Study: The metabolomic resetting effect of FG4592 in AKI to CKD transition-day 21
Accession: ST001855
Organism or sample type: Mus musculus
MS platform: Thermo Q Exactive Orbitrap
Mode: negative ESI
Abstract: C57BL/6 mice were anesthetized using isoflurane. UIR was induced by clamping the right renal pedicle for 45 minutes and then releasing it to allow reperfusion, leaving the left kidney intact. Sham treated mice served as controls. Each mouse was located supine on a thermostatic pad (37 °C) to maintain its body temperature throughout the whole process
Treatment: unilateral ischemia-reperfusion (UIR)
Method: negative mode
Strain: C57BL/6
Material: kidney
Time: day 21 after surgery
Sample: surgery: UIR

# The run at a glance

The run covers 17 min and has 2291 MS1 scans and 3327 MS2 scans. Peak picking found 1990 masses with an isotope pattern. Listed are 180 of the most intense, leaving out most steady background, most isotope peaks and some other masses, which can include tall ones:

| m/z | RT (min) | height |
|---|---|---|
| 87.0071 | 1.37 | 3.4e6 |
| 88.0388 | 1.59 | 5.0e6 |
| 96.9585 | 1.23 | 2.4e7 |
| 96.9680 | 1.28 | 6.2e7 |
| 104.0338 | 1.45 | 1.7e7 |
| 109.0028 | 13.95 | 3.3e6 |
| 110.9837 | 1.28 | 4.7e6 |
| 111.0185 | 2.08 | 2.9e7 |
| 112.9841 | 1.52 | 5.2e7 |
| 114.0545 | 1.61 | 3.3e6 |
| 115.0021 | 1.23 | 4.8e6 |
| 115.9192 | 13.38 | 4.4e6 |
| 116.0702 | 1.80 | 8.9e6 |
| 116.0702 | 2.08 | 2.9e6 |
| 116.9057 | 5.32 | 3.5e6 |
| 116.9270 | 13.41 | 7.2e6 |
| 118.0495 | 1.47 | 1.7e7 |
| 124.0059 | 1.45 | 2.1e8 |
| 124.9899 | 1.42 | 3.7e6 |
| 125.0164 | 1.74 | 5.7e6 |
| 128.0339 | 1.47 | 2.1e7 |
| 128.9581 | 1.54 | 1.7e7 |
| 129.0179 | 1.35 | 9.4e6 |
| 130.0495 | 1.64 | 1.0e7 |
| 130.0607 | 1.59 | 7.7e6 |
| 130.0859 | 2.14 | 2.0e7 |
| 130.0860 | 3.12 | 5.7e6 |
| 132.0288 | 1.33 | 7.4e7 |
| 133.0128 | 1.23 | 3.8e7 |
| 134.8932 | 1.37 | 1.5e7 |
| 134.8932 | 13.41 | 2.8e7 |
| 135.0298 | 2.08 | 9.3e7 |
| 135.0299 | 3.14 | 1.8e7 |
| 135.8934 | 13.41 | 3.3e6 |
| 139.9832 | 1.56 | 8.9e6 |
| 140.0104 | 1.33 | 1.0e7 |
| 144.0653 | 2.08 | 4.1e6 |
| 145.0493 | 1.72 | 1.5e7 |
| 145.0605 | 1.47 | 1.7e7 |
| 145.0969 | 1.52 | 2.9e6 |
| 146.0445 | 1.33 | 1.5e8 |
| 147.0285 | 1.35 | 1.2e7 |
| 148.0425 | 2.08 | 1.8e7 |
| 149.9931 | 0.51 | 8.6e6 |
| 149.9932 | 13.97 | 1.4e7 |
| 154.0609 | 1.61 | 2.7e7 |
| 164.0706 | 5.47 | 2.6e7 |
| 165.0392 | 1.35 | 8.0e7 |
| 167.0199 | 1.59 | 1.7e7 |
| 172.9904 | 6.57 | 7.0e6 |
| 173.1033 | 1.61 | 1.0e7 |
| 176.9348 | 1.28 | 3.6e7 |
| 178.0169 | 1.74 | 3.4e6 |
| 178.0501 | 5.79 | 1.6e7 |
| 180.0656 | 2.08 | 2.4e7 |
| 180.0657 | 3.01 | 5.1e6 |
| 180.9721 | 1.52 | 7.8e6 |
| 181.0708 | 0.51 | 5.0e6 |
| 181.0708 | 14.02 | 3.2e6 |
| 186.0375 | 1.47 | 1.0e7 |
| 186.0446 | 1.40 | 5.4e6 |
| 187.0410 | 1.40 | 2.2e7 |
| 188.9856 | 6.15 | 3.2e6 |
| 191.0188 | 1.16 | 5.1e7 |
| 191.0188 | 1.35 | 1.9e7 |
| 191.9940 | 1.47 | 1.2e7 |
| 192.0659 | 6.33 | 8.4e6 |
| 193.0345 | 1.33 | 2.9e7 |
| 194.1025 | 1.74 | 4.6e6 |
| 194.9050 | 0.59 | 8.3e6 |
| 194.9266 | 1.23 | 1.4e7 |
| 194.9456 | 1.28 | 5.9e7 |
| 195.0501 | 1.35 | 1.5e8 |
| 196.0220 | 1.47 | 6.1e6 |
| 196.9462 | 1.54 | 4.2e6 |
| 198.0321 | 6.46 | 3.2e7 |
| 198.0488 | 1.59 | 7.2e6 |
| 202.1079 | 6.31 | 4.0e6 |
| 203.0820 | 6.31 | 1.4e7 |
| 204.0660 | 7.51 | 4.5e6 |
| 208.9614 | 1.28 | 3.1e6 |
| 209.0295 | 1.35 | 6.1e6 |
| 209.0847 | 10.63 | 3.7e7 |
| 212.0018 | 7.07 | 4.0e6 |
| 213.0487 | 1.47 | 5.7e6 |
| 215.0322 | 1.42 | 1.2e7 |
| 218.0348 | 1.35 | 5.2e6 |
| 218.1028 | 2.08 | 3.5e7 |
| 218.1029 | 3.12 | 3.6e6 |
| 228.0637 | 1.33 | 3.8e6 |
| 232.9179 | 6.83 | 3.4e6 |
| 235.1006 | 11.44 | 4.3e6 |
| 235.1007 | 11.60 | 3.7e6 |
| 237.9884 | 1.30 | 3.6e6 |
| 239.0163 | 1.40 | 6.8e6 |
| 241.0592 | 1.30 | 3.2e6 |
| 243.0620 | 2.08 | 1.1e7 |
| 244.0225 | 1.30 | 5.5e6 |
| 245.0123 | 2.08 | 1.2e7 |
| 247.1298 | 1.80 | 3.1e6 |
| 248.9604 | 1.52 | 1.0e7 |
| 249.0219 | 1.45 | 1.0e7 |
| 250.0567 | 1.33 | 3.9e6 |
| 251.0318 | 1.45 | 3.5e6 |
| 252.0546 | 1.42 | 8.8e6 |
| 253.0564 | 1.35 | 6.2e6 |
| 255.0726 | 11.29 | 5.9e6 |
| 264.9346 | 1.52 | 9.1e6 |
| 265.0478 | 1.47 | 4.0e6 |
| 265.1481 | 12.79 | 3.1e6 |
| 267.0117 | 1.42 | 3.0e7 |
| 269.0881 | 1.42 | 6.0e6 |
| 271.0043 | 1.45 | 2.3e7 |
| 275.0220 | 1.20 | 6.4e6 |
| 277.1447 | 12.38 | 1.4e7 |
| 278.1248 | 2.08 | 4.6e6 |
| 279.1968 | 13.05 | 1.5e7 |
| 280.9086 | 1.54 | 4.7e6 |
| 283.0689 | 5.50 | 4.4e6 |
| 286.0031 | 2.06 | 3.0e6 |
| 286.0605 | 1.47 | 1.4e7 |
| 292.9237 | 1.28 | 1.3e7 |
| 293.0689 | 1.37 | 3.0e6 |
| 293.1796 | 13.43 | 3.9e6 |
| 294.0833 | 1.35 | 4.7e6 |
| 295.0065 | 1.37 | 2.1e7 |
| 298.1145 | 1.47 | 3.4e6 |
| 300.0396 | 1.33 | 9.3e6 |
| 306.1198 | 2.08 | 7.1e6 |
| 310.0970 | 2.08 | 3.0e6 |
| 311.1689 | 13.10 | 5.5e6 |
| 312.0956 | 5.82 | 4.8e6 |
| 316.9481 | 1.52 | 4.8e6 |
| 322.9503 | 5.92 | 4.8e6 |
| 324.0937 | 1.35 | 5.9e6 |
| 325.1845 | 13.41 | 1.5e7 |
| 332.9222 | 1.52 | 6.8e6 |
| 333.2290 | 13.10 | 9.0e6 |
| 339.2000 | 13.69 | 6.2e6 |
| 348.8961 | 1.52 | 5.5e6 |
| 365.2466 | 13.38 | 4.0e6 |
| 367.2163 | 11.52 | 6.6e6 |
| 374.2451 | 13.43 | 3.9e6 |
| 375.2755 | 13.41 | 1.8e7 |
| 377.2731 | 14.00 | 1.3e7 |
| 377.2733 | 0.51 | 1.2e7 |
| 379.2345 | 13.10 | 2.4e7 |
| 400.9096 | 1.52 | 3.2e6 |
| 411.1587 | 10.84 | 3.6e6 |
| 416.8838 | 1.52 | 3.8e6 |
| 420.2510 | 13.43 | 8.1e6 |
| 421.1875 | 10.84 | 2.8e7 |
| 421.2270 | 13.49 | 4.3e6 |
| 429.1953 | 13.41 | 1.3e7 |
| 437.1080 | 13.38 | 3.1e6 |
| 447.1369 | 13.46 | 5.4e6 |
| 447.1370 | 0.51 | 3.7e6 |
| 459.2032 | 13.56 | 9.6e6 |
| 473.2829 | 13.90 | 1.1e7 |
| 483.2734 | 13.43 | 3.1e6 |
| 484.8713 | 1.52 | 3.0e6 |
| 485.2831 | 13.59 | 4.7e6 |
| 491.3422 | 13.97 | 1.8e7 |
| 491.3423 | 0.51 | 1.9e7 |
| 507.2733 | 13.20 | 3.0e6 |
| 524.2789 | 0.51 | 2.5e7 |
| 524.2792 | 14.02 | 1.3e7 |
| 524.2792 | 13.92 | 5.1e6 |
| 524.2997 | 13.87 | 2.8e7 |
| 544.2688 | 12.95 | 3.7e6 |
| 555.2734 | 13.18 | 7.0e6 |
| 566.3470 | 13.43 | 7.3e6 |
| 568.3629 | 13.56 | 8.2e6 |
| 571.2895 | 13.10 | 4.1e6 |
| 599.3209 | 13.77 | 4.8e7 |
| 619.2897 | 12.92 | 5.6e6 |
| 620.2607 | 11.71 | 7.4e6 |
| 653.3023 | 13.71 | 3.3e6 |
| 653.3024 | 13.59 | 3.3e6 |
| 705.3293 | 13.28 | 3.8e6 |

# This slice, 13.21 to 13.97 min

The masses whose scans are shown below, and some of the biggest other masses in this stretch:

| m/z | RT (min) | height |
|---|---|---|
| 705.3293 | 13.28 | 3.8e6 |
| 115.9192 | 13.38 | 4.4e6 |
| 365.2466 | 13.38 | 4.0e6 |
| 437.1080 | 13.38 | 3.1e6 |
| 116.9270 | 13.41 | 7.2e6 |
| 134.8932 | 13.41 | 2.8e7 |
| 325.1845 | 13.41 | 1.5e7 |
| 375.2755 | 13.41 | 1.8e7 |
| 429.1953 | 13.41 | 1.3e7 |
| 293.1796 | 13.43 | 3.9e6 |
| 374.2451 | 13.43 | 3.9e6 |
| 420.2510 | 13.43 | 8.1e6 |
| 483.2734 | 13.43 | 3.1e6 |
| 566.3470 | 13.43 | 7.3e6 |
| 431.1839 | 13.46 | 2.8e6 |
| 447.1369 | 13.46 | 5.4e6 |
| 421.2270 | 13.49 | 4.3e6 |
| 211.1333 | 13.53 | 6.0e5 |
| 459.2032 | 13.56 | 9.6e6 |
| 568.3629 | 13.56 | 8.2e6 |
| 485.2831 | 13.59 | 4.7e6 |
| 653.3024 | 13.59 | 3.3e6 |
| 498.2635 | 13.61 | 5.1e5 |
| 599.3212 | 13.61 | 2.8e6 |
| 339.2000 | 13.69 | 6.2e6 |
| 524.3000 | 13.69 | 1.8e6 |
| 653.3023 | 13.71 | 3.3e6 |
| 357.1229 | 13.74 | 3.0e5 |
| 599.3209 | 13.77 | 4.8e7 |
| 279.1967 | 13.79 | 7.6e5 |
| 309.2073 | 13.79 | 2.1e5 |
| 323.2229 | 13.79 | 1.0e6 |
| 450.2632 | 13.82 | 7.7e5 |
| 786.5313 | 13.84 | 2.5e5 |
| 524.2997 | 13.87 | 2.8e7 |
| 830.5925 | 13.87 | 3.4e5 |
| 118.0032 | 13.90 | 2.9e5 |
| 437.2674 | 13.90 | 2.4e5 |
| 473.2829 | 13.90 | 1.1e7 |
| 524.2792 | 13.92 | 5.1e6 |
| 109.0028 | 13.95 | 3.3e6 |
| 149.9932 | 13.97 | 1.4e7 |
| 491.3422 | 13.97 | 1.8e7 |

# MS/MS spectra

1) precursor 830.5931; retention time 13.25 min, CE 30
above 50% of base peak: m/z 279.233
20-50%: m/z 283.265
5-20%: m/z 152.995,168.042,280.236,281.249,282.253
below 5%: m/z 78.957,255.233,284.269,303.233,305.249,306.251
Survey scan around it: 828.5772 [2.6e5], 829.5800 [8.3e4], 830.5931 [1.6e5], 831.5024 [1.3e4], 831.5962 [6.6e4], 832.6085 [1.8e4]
Composition C45H85NO10P-; not identified further. Class: Glycerophospholipids.

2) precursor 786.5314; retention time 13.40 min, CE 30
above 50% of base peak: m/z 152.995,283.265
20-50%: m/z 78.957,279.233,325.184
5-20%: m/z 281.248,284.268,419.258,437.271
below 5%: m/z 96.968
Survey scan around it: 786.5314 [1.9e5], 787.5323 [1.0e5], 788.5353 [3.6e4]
Assigned product ions: 281.248 C18H33O2-, 152.995 C3H6O5P-, 96.968 H2O4P-, 78.957 O3P-. Composition C42H77NO10P-; not identified further.

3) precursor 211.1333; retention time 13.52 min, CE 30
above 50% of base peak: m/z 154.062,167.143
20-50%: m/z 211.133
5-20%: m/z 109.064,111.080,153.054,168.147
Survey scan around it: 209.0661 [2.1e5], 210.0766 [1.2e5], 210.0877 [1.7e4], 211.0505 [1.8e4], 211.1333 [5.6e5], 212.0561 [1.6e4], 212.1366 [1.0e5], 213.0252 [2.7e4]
Fragment formulas: 167.143 C11H19O-, 153.054 C8H9O3-, 111.080 C7H11O-, 109.064 C7H9O-. C12H19O3-; most likely C12H20O3 as [M-H]-. No structure assigned.
Structure candidates for C12H20O3 [M-H]-, most likely first:
2-tert-butyl-5,5-dimethyl-4-oxohex-2-enoic acid, CC(C)(C)C(=O)C=C(C(=O)O)C(C)(C)C (0.06)
3,3-bis(2-methylpropyl)oxolane-2,5-dione, CC(C)CC1(CC(C)C)CC(=O)OC1=O (0.06)
3,5-ditert-butyl-5-hydroxyfuran-2-one, CC(C)(C)C1=CC(O)(C(C)(C)C)OC1=O (0.06)
3,4-ditert-butyloxolane-2,5-dione, CC(C)(C)C1C(=O)OC(=O)C1C(C)(C)C (0.03)
not listed (0.79)

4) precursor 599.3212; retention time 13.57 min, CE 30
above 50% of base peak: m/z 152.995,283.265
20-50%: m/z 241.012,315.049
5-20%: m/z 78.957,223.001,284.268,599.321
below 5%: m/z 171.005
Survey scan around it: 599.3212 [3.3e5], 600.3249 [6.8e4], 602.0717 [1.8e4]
Peaks explained: 152.995 C3H6O5P-, 78.957 O3P-. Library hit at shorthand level: LPI 18:0 | C27H53O12P | [M-H]-.

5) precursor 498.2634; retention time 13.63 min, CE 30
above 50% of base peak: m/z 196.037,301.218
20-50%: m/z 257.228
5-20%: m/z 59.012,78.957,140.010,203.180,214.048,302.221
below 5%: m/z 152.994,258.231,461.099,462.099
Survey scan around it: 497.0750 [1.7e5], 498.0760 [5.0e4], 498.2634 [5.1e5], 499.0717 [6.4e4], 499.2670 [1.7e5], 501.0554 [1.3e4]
Peaks explained: 203.180 C15H23-, 140.010 C2H7NO4P-, 78.957 O3P-, 59.012 C2H3O2-. Composition C25H41NO7P-; not identified further.

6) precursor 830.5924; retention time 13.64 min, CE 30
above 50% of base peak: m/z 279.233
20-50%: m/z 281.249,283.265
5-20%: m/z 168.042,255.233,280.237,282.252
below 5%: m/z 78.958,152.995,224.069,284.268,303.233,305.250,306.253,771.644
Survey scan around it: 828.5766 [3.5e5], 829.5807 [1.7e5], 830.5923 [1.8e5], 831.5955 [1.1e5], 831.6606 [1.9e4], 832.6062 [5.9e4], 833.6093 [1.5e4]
Assigned ions: 255.233 C16H31O2-, 152.995 C3H6O5P-. Composition C45H85NO10P-; not identified further.

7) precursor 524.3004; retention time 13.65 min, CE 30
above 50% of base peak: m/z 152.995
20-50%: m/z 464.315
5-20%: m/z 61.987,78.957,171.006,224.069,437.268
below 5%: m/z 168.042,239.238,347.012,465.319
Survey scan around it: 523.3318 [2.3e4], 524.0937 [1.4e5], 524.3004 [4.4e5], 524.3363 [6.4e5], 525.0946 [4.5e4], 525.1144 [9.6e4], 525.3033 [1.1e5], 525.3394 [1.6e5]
Fragments: 152.995 C3H6O5P-, 78.957 O3P-. Composition C24H47NO9P-; not identified further. Class: Glycerophospholipids.

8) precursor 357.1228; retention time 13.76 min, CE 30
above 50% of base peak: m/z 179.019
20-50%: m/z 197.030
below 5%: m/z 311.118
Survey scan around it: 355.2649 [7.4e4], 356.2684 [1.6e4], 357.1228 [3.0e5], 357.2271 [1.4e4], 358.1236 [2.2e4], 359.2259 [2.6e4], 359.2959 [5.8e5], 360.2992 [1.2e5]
Formula candidates: C14H21N4O5S-, score 0.12.

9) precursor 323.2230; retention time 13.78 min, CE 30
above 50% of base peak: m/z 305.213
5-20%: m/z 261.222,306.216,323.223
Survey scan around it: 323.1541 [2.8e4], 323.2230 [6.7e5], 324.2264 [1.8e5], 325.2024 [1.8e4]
Neutral losses: H2O to 305.213. C19H31O4-; most likely C19H32O4 as [M-H]-. No structure assigned.

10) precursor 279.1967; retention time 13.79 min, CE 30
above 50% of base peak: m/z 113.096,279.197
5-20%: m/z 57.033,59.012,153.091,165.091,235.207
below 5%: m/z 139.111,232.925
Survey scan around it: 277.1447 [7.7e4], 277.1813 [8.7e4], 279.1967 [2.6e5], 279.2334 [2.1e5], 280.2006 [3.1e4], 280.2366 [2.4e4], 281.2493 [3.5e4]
Fragment formulas: 235.207 C16H27O-, 165.091 C10H13O2-, 153.091 C9H13O2-, 113.096 C7H13O-, 59.012 C2H3O2-, 57.033 C3H5O-. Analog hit: FA 18:3;O | [M-H]- | delta -14.0157 | -CH2. Formula C17H28O3, [M-H]-. Reads as one CH2 fewer (demethylated form or lower homolog). The scaffold is a hypothesis.

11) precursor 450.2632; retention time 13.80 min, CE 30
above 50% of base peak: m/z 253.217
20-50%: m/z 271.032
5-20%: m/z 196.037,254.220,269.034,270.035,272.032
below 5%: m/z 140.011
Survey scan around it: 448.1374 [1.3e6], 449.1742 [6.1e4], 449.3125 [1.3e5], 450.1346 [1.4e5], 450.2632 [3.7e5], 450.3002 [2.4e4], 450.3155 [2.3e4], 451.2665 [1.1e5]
LPE 16:1, C21H42NO7P, [M-H]-; lysophosphatidylethanolamine by its class-specific fragments.

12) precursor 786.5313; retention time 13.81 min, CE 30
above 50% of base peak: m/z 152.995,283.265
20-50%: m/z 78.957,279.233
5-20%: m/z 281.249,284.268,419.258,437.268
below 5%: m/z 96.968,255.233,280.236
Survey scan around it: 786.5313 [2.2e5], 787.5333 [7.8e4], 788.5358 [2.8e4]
Assigned product ions: 152.995 C3H6O5P-, 96.968 H2O4P-, 78.957 O3P-. Composition C42H77NO10P-; not identified further.

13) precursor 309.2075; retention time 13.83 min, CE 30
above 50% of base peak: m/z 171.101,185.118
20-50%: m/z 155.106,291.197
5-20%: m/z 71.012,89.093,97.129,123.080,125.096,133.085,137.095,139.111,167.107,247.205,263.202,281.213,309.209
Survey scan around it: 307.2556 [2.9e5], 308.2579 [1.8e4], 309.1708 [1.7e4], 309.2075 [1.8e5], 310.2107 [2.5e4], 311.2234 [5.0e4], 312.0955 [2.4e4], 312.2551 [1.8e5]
Composition C18H29O4-; not identified further.

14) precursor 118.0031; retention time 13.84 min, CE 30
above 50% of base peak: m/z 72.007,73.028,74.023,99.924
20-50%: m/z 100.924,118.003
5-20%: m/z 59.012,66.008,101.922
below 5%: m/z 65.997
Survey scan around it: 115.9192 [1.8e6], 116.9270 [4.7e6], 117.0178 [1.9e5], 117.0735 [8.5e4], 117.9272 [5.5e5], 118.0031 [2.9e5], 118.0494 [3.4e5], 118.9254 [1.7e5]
No confident match or formula. The spectrum may be mixed.

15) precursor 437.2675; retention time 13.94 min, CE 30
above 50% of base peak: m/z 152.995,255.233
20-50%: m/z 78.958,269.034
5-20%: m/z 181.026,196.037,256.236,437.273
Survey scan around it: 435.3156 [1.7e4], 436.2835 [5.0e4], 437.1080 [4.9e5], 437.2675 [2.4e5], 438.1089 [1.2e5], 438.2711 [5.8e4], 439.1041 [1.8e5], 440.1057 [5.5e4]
Assigned ions: 152.995 C3H6O5P-, 78.958 O3P-. Composition C21H42O7P-; not identified further. May be an in-source fragment. The spectrum may be mixed.

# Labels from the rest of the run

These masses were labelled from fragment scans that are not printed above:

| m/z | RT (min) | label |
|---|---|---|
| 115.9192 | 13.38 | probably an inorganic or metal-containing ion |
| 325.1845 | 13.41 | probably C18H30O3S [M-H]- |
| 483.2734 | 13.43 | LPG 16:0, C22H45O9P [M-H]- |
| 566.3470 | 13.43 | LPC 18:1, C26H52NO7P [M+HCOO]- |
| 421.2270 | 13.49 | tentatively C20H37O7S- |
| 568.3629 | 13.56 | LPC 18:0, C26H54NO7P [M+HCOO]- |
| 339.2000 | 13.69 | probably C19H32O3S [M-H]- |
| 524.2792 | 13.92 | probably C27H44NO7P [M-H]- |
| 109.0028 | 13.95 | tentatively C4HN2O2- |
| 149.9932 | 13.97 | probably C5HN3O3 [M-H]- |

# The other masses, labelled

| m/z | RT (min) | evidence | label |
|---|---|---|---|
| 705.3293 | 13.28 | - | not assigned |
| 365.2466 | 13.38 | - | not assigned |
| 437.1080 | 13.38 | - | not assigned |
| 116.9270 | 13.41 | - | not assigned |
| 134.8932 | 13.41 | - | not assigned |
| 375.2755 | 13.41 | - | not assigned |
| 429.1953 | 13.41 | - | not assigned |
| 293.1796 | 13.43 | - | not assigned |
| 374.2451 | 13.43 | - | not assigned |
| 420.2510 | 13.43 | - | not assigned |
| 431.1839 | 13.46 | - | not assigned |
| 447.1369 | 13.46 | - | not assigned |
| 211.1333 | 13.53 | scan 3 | probably C12H20O3 [M-H]- |
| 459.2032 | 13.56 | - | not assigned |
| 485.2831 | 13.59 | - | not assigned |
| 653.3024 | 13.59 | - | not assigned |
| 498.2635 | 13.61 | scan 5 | C25H41NO7P- |
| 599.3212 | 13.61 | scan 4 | putatively LPI 18:0, C27H53O12P [M-H]- |
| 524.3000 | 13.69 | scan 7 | C24H47NO9P- |
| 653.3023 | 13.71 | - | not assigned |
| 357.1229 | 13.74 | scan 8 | not assigned |
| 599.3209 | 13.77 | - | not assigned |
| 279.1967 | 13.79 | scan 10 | probably C17H28O3 [M-H]- |
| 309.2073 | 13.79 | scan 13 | C18H29O4- |
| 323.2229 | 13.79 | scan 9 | probably C19H32O4 [M-H]- |
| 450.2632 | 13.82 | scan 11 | LPE 16:1, C21H42NO7P [M-H]- |
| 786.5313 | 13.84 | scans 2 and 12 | C42H77NO10P- |
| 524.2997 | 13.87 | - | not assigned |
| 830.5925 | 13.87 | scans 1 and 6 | C45H85NO10P- |
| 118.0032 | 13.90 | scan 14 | not assigned |
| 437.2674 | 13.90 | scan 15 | probably C21H42O7P- (the spectrum may be mixed) |
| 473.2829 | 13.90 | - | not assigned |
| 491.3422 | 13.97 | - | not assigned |